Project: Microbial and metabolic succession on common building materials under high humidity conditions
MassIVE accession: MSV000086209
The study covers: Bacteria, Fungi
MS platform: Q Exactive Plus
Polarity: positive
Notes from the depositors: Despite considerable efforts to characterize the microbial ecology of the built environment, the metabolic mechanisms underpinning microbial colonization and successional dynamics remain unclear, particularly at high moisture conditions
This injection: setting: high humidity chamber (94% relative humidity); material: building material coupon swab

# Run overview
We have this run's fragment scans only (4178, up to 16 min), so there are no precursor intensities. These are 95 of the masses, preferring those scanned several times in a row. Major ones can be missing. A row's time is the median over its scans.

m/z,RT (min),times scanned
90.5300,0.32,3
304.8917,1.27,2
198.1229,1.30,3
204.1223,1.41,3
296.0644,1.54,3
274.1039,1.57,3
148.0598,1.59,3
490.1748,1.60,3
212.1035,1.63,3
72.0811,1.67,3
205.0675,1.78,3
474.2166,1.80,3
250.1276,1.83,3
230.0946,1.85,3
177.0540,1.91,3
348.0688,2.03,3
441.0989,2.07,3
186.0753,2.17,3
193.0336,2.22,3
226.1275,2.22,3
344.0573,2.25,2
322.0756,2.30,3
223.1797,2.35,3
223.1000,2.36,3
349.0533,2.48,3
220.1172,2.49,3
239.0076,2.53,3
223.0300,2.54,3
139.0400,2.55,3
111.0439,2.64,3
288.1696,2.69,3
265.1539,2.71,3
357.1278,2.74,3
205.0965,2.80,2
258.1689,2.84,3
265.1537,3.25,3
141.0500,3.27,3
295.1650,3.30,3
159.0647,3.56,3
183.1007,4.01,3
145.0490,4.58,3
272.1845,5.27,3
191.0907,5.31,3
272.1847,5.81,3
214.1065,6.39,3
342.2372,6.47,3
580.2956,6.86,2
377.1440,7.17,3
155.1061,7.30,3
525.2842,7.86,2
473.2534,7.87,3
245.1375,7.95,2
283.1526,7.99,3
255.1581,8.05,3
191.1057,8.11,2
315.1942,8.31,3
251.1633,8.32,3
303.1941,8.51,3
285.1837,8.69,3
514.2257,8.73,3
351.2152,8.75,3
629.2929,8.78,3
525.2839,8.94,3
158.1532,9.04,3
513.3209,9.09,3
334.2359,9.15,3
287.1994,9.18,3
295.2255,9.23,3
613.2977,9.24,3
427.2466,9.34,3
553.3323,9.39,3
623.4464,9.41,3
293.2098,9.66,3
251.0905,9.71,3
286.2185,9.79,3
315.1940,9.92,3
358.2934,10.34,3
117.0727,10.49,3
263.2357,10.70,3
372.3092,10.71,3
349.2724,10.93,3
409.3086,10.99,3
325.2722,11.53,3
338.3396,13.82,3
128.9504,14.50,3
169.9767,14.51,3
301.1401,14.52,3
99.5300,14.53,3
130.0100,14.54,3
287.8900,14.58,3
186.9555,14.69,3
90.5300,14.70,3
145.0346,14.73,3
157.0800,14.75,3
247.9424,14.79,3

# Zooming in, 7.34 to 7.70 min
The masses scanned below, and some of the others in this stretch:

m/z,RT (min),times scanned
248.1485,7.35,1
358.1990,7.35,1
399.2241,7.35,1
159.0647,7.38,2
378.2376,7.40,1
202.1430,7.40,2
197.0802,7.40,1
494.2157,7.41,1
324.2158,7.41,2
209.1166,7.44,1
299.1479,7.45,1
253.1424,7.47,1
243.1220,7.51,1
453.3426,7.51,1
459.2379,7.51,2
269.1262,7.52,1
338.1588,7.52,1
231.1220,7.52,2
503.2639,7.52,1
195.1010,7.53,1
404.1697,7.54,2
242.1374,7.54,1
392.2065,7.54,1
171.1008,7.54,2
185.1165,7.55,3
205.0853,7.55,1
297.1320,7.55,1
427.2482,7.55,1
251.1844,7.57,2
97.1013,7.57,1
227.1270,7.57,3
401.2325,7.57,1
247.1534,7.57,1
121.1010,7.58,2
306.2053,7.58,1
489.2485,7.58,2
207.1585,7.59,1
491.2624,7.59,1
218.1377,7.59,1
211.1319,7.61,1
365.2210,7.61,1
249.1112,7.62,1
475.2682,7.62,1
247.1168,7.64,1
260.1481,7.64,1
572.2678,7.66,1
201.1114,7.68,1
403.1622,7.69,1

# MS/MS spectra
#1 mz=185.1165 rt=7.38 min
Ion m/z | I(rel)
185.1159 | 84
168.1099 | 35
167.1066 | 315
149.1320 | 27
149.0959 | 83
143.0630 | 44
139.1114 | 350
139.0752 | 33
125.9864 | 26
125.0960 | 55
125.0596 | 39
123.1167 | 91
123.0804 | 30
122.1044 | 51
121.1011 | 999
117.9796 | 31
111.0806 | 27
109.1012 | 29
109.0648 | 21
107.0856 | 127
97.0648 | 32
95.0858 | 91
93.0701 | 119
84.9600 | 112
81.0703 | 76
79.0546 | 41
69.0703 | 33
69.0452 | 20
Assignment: The ion is C10H17O3+.
Assigned peaks: 79.0546 C6H7+; 81.0703 C6H9+; 93.0701 C7H9+ (C3H8O3 lost); 95.0858 C7H11+ (C3H6O3 lost); 107.0856 C8H11+ (C2H6O3 lost); 121.1011 C9H13+ (CH2O2 + H2O lost); 123.1167 C9H15+ (CH2O3 lost); 125.0960 C8H13O+ (C2H4O2 lost); 139.1114 C9H15O+ (CH2O2 lost); 149.0959 C10H13O+ (2 H2O lost); 167.1066 C10H15O2+ (H2O lost); 185.1159 C10H17O3+ (precursor)

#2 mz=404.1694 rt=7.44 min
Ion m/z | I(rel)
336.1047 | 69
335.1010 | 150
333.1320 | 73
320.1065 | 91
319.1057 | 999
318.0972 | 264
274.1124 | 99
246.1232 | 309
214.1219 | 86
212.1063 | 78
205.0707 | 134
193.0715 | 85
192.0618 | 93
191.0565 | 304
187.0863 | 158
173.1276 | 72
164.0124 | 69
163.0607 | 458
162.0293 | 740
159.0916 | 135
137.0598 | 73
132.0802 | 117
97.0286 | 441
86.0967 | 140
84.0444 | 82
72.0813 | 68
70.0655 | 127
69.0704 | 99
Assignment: Best ion formula, uncertain: C22H22N5O3+. Likely class: Indoles and derivatives.
Assigned peaks: 69.0704 C5H9+; 70.0655 C4H8N+; 72.0813 C4H10N+; 84.0444 C4H6NO+; 86.0967 C5H12N+; 97.0286 C5H5O2+; 132.0802 C9H10N+; 137.0598 C8H9O2+; 159.0916 C10H11N2+; 162.0293 C7H4N3O2+; 163.0607 C7H7N4O+; 187.0863 C11H11N2O+; 191.0565 C8H7N4O2+; 193.0715 C8H9N4O2+; 212.1063 C14H14NO+; 214.1219 C14H16NO+; 246.1232 C13H16N3O2+; 318.0972 C17H12N5O2+ (C5H10O lost); 319.1057 C17H13N5O2+•; 335.1010 C17H13N5O3+•
Candidates for C22H21N5O3 [M+H]+, with the chance of each: Roquefortine L, C=CC(C)(C)C12CC3C(=O)NC(=Cc4cnc[nH]4)C(=O)N3C1=[N+]([O-])c1ccccc12: 27%; other: 73%

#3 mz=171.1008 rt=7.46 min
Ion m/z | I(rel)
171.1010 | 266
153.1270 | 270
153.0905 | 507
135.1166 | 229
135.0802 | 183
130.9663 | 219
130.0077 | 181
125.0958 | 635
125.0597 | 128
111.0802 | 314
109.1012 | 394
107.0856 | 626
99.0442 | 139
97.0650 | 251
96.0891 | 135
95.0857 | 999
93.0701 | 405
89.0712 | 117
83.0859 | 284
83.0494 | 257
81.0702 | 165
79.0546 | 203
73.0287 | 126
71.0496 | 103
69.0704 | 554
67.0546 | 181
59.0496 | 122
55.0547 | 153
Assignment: C9H15O3+; most likely C9H14O3 as [M+H]+. No structure assigned.
Assigned peaks: 55.0547 C4H7+; 59.0496 C3H7O+; 67.0546 C5H7+; 69.0704 C5H9+; 71.0496 C4H7O+; 73.0287 C3H5O2+ (C6H10O lost); 79.0546 C6H7+ (C3H8O3 lost); 81.0702 C6H9+ (C3H6O3 lost); 83.0494 C5H7O+ (C4H8O2 lost); 83.0859 C6H11+ (C3H4O3 lost); 93.0701 C7H9+ (C2H6O3 lost); 95.0857 C7H11+ (C2H4O3 lost); 97.0650 C6H9O+ (C3H6O2 lost); 99.0442 C5H7O2+ (C4H8O lost); 107.0856 C8H11+ (CH2O2 + H2O lost); 109.1012 C8H13+ (CH2O3 lost); 111.0802 C7H11O+ (C2H4O2 lost); 125.0597 C7H9O2+ (C2H6O lost); 125.0958 C8H13O+ (CH2O2 lost); 135.0802 C9H11O+ (2 H2O lost); 153.0905 C9H13O2+ (H2O lost); 171.1010 C9H15O3+ (precursor)
Candidates for C9H14O3 [M+H]+, with the chance of each: 3-Hexenyl pyruvate, CCC=CCCOC(=O)C(C)=O: 15%; other: 85%

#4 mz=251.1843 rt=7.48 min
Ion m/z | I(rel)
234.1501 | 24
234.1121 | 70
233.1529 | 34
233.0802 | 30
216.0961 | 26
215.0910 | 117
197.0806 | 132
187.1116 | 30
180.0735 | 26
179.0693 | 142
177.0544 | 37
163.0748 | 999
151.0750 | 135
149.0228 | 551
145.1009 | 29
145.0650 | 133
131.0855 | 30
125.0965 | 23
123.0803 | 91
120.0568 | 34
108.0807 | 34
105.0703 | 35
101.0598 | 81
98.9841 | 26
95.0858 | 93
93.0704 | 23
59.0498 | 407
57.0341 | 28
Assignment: Best ion formula, uncertain: C12H27O5+. This scan alone may not settle the call. Some main peaks are unassigned, so the spectrum may be mixed.

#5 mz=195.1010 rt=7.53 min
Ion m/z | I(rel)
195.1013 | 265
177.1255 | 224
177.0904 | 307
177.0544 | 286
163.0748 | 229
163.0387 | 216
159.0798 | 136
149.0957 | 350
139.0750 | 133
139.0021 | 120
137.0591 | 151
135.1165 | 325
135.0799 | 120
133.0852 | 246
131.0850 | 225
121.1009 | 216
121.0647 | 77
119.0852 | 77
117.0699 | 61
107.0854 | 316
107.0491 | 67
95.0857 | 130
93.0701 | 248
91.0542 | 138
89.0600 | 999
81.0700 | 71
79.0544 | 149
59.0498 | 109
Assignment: The ion is C11H15O3+.
Assigned peaks: 59.0498 C3H7O+; 79.0544 C6H7+; 81.0700 C6H9+; 91.0542 C7H7+; 93.0701 C7H9+; 95.0857 C7H11+; 107.0491 C7H7O+ (C4H8O2 lost); 107.0854 C8H11+ (C3H4O3 lost); 117.0699 C9H9+ (C2H6O3 lost); 119.0852 C9H11+ (C2H4O3 lost); 121.0647 C8H9O+ (C3H6O2 lost); 121.1009 C9H13+ (C2H2O3 lost); 131.0850 C10H11+ (CH2O2 + H2O lost); 135.0799 C9H11O+ (C2H4O2 lost); 137.0591 C8H9O2+ (C3H6O lost); 139.0750 C8H11O2+ (C3H4O lost); 149.0957 C10H13O+ (CH2O2 lost); 159.0798 C11H11O+ (2 H2O lost); 163.0748 C10H11O2+ (CH4O lost); 177.0904 C11H13O2+ (H2O lost); 195.1013 C11H15O3+ (precursor)

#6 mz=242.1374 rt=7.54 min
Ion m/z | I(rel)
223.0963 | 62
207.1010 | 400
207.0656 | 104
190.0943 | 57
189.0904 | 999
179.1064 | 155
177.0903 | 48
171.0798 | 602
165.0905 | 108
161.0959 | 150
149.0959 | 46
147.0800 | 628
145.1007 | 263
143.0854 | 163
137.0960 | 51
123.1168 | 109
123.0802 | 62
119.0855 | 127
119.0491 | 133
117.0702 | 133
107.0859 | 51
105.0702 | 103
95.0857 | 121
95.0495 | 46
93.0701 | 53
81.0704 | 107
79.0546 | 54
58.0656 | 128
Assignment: The ion is C12H20NO4+.
Assigned peaks: 79.0546 C6H7+; 81.0704 C6H9+; 93.0701 C7H9+; 95.0495 C6H7O+; 95.0857 C7H11+; 105.0702 C8H9+; 107.0859 C8H11+; 117.0702 C9H9+; 119.0491 C8H7O+; 119.0855 C9H11+; 123.0802 C8H11O+; 123.1168 C9H15+; 137.0960 C9H13O+; 143.0854 C11H11+; 145.1007 C11H13+; 147.0800 C10H11O+; 149.0959 C10H13O+ (C2H7NO3 lost); 161.0959 C11H13O+; 165.0905 C10H13O2+ (C2H7NO2 lost); 171.0798 C12H11O+; 177.0903 C11H13O2+; 179.1064 C11H15O2+ (CH5NO2 lost); 189.0904 C12H13O2+ (2 H2O + NH3 lost); 207.1010 C12H15O3+ (H2O + NH3 lost)

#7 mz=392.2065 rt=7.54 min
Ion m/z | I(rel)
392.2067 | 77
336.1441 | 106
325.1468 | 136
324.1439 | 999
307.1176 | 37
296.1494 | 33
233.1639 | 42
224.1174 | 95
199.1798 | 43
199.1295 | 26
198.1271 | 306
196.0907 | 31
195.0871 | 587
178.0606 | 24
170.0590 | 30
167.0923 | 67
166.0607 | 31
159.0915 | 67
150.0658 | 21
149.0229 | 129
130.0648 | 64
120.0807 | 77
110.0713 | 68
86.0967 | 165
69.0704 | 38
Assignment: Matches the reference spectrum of Roquefortine D. Formula C22H25N5O2, ion [M+H]+, structure C=CC(C)(C)C12CC3C(=O)NC(Cc4cnc[nH]4)C(=O)N3C1Nc1ccccc12. A positional isomer or stereoisomer could give the same spectrum. Compound class: Indoles and derivatives.
Assigned peaks: 69.0704 C5H9+ (piece *C(C)(C)C=C); 110.0713 C5H8N3+ histidine immonium; 130.0648 C9H8N+; 150.0658 C7H8N3O+; 159.0915 C10H11N2+; 166.0607 C7H8N3O2+; 167.0923 C7H11N4O+; 170.0590 C11H8NO+; 178.0606 C8H8N3O2+; 195.0871 C8H11N4O2+; 198.1271 C14H16N+; 224.1174 C14H14N3+; 296.1494 C16H18N5O+ (C6H8O lost); 307.1176 C17H15N4O2+ (C5H11N lost); 324.1439 C17H18N5O2+ (piece *C12CC3C(=O)NC(Cc4cnc[nH]4)C(=O)N3C1Nc1ccccc12); 336.1441 C18H18N5O2+ (C4H8 lost); 392.2067 C22H26N5O2+ (precursor)

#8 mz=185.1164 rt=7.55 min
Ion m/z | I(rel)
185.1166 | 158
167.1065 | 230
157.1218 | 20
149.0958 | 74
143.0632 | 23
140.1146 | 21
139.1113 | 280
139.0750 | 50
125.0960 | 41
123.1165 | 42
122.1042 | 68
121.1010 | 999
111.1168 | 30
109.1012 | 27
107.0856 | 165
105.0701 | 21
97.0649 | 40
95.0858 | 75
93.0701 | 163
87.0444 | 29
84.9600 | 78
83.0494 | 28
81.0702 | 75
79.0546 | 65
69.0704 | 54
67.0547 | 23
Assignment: The ion is C10H17O3+.
Assigned peaks: 69.0704 C5H9+; 79.0546 C6H7+; 81.0702 C6H9+; 93.0701 C7H9+ (C3H8O3 lost); 95.0858 C7H11+ (C3H6O3 lost); 107.0856 C8H11+ (C2H6O3 lost); 121.1010 C9H13+ (CH2O2 + H2O lost); 123.1165 C9H15+ (CH2O3 lost); 125.0960 C8H13O+ (C2H4O2 lost); 139.0750 C8H11O2+ (C2H6O lost); 139.1113 C9H15O+ (CH2O2 lost); 149.0958 C10H13O+ (2 H2O lost); 167.1065 C10H15O2+ (H2O lost); 185.1166 C10H17O3+ (precursor)

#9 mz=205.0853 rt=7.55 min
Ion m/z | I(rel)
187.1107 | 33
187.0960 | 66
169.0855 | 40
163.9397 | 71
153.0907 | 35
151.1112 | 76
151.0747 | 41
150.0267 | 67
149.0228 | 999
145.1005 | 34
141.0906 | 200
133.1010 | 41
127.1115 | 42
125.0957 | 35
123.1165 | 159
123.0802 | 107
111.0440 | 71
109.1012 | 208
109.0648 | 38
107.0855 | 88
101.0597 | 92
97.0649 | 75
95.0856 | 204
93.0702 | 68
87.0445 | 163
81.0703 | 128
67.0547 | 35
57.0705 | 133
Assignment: The ion is C12H13O3+.
Assigned peaks: 57.0705 C4H9+; 81.0703 C6H9+; 87.0445 C4H7O2+; 93.0702 C7H9+; 97.0649 C6H9O+; 101.0597 C5H9O2+; 107.0855 C8H11+ (C4H2O3 lost); 111.0440 C6H7O2+ (C6H6O lost); 123.0802 C8H11O+ (C4H2O2 lost); 133.1010 C10H13+ (C2O3 lost); 149.0228 C8H5O3+ (C4H8 lost); 151.0747 C9H11O2+ (C3H2O lost)

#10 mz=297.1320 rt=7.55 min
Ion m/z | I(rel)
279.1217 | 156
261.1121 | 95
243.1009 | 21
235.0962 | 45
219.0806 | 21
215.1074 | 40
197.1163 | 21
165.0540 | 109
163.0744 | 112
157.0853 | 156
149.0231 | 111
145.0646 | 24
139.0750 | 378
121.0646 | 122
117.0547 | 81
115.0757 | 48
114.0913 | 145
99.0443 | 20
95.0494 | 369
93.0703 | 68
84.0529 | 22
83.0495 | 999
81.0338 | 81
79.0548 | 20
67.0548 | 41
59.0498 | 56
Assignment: C15H21O6+; most likely C15H20O6 as [M+H]+. No structure assigned.
Assigned peaks: 59.0498 C3H7O+; 67.0548 C5H7+; 81.0338 C5H5O+; 83.0495 C5H7O+; 93.0703 C7H9+; 95.0494 C6H7O+; 115.0757 C6H11O2+; 117.0547 C5H9O3+; 121.0646 C8H9O+; 139.0750 C8H11O2+; 149.0231 C8H5O3+; 157.0853 C8H13O3+; 163.0744 C10H11O2+; 165.0540 C9H9O3+; 235.0962 C13H15O4+ (C2H6O2 lost); 261.1121 C15H17O4+ (2 H2O lost); 279.1217 C15H19O5+ (H2O lost)

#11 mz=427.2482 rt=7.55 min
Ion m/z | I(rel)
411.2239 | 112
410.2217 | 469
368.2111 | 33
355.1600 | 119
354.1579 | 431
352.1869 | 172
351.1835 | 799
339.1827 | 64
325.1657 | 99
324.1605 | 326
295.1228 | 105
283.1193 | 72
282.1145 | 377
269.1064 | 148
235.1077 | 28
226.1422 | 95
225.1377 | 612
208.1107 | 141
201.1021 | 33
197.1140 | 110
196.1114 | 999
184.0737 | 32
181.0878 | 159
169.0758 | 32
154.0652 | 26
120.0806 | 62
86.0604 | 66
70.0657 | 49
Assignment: Mass differences fit NH3 to 410.2217. Fragments with one fitting formula: 120.0806 C8H10N+, 86.0604 C4H8NO+.

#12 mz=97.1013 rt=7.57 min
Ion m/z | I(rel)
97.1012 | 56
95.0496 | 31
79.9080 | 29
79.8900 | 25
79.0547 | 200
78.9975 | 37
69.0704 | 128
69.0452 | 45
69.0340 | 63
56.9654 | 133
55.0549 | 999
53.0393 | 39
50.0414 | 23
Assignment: The ion is C7H13+. Possibly formed in the source.
Assigned peaks: 55.0549 C4H7+ (C3H6 lost); 69.0704 C5H9+ (C2H4 lost); 97.1012 C7H13+ (precursor)

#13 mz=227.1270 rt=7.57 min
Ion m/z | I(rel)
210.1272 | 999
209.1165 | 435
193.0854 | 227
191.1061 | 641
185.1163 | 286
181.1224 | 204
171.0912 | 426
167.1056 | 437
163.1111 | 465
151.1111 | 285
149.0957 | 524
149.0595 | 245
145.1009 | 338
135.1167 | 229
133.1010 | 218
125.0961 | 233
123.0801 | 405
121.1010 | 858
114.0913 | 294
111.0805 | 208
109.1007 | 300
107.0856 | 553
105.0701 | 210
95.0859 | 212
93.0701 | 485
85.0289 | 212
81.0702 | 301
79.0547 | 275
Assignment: C12H19O4+; most likely C12H18O4 as [M+H]+. No structure assigned.
Assigned peaks: 79.0547 C6H7+; 81.0702 C6H9+; 85.0289 C4H5O2+; 93.0701 C7H9+; 95.0859 C7H11+; 105.0701 C8H9+; 107.0856 C8H11+; 109.1007 C8H13+; 111.0805 C7H11O+; 121.1010 C9H13+; 123.0801 C8H11O+; 125.0961 C8H13O+; 133.1010 C10H13+ (C2H6O4 lost); 135.1167 C10H15+ (C2H4O4 lost); 145.1009 C11H13+; 149.0595 C9H9O2+; 149.0957 C10H13O+ (C2H6O3 lost); 151.1111 C10H15O+ (C2H4O3 lost); 163.1111 C11H15O+ (CH2O2 + H2O lost); 167.1056 C10H15O2+ (C2H4O2 lost); 181.1224 C11H17O2+ (CH2O2 lost); 185.1163 C10H17O3+ (C2H2O lost); 191.1061 C12H15O2+ (2 H2O lost); 193.0854 C11H13O3+; 209.1165 C12H17O3+ (H2O lost)

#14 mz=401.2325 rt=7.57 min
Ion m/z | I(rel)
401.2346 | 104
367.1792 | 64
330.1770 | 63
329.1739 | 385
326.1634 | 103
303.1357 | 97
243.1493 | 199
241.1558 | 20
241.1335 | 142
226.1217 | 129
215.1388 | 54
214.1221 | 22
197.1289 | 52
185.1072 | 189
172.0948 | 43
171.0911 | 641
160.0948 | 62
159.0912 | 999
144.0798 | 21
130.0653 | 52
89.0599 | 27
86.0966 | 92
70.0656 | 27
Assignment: Best ion formula, uncertain: C25H29N4O+.
Assigned peaks: 86.0966 C5H12N+; 130.0653 C9H8N+; 159.0912 C10H11N2+; 171.0911 C11H11N2+; 185.1072 C12H13N2+; 226.1217 C15H16NO+; 241.1335 C15H17N2O+; 243.1493 C15H19N2O+; 326.1634 C22H20N3+ (C3H9NO lost); 401.2346 C25H29N4O+ (precursor)

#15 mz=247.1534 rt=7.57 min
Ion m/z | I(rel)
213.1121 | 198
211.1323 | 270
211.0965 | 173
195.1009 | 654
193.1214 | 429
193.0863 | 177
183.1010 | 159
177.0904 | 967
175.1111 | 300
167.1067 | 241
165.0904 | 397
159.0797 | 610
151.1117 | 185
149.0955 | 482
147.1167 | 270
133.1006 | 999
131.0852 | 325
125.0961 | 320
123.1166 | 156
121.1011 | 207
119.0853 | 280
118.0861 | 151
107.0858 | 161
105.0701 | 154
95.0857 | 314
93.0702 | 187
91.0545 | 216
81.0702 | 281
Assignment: C12H23O5+; most likely C12H22O5 as [M+H]+. No structure assigned.
Assigned peaks: 81.0702 C6H9+; 91.0545 C7H7+; 93.0702 C7H9+; 95.0857 C7H11+; 105.0701 C8H9+; 107.0858 C8H11+; 119.0853 C9H11+; 121.1011 C9H13+; 123.1166 C9H15+; 125.0961 C8H13O+; 131.0852 C10H11+; 133.1006 C10H13+; 147.1167 C11H15+; 149.0955 C10H13O+; 151.1117 C10H15O+; 159.0797 C11H11O+; 165.0904 C10H13O2+; 167.1067 C10H15O2+; 175.1111 C12H15O+; 177.0904 C11H13O2+; 183.1010 C10H15O3+; 193.1214 C12H17O2+ (3 H2O lost); 195.1009 C11H15O3+; 211.1323 C12H19O3+ (2 H2O lost); 213.1121 C11H17O4+

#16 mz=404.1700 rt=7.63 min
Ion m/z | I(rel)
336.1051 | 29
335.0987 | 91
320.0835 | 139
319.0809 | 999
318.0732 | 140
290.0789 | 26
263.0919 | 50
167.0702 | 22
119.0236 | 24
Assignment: Tentative formulas, best first: C21H26NO7+ 0.25.

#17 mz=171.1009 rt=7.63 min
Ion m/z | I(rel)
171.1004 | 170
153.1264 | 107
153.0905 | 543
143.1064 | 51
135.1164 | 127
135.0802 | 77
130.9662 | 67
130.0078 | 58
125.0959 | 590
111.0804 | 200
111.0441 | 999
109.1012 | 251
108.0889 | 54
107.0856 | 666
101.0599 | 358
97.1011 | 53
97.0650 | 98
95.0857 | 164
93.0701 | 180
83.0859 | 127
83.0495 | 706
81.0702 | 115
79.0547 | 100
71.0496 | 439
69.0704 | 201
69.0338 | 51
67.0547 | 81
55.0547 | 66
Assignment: C9H15O3+; most likely C9H14O3 as [M+H]+. No structure assigned.
Assigned peaks: 55.0547 C4H7+; 67.0547 C5H7+; 69.0338 C4H5O+; 69.0704 C5H9+; 71.0496 C4H7O+; 79.0547 C6H7+ (C3H8O3 lost); 81.0702 C6H9+ (C3H6O3 lost); 83.0495 C5H7O+ (C4H8O2 lost); 83.0859 C6H11+ (C3H4O3 lost); 93.0701 C7H9+ (C2H6O3 lost); 95.0857 C7H11+ (C2H4O3 lost); 97.0650 C6H9O+ (C3H6O2 lost); 97.1011 C7H13+ (C2H2O3 lost); 101.0599 C5H9O2+ (C4H6O lost); 107.0856 C8H11+ (CH2O2 + H2O lost); 109.1012 C8H13+ (CH2O3 lost); 111.0441 C6H7O2+ (C3H8O lost); 111.0804 C7H11O+ (C2H4O2 lost); 125.0959 C8H13O+ (CH2O2 lost); 135.0802 C9H11O+ (2 H2O lost); 143.1064 C8H15O2+ (CO lost); 153.0905 C9H13O2+ (H2O lost); 171.1004 C9H15O3+ (precursor)
Candidates for C9H14O3 [M+H]+, with the chance of each: 4-hydroxybut-2-enyl 2-methylbut-2-enoate, CC=C(C)C(=O)OCC=CCO: 11%; other: 89%

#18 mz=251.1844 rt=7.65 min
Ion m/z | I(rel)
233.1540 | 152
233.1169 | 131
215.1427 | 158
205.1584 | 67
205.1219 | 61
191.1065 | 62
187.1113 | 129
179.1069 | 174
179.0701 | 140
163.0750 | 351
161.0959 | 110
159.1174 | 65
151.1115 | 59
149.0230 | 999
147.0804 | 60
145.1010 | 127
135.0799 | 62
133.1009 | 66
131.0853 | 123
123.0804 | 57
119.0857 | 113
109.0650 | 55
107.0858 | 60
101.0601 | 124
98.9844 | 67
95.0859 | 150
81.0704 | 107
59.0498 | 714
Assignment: Best ion formula, uncertain: C12H27O5+. This scan alone may not settle the call. Some main peaks are unassigned, so the spectrum may be mixed.

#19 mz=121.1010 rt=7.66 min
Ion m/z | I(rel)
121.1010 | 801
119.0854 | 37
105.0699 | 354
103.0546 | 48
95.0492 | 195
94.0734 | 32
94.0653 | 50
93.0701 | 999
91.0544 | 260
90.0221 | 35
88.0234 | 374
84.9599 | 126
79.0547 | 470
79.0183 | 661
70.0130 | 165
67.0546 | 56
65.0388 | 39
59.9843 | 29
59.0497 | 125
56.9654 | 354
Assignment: The ion is C9H13+. This scan alone may not settle the call.
Assigned peaks: 67.0546 C5H7+ (C4H6 lost); 79.0547 C6H7+ (C3H6 lost); 91.0544 C7H7+ (C2H6 lost); 93.0701 C7H9+ (C2H4 lost); 105.0699 C8H9+ (CH4 lost); 121.1010 C9H13+ (precursor)
Candidates for C9H14O [M+H-H2O]+, with the chance of each: 2-methylocta-3,5,7-trien-2-ol, C=CC=CC=CC(C)(C)O: 7%; Isophorone, CC1=CC(=O)CC(C)(C)C1: 7%; other: 86%

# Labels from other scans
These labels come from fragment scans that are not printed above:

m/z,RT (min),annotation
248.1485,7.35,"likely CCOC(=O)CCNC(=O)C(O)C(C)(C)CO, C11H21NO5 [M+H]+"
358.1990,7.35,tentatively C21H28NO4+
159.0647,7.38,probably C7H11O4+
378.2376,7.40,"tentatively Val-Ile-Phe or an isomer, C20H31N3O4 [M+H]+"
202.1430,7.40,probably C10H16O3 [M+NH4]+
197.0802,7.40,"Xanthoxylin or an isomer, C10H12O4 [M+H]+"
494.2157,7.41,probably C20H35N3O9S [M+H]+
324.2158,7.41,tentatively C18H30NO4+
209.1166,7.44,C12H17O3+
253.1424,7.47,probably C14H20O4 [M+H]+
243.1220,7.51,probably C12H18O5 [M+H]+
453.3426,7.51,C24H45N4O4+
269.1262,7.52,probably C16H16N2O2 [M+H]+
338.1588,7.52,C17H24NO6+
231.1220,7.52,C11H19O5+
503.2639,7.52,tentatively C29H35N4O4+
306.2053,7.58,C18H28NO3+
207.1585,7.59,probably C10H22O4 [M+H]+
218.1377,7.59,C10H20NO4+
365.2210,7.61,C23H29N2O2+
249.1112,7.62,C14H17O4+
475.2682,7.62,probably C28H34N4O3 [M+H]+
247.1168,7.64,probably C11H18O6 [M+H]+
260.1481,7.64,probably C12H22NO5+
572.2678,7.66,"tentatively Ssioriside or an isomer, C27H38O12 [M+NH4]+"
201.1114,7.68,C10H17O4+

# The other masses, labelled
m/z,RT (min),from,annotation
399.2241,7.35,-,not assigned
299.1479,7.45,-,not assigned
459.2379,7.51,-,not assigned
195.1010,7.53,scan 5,C11H15O3+
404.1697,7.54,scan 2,tentatively C22H22N5O3+
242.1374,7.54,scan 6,C12H20NO4+
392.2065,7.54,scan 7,"putatively Roquefortine D, C22H25N5O2 [M+H]+"
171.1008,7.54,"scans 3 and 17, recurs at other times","probably C9H14O3 [M+H]+ (perhaps background, or a peak's tail)"
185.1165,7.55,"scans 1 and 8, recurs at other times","C10H17O3+ (perhaps background, or a peak's tail)"
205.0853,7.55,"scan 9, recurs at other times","C12H13O3+ (perhaps background, or a peak's tail)"
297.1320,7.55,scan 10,probably C15H20O6 [M+H]+
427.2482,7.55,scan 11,not assigned
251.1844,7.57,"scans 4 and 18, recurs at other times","tentatively C12H27O5+ (the spectrum may be mixed) (perhaps background, or a peak's tail)"
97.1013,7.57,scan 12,C7H13+
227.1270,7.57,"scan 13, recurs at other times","probably C12H18O4 [M+H]+ (perhaps background, or a peak's tail)"
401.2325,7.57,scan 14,tentatively C25H29N4O+
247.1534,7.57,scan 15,probably C12H22O5 [M+H]+
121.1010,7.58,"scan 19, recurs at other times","probably C9H13+ (perhaps background, or a peak's tail)"
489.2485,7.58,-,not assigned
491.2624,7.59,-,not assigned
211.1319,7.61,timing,probably [M+H-2H2O]+ of the molecule that gives 247.1534 (C12H22O5)
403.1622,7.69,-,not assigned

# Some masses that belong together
- At 7.57 min, 2 masses probably come from one molecule, C12H22O5: 247.1534 [M+H]+ and 211.1319 [M+H-2H2O]+.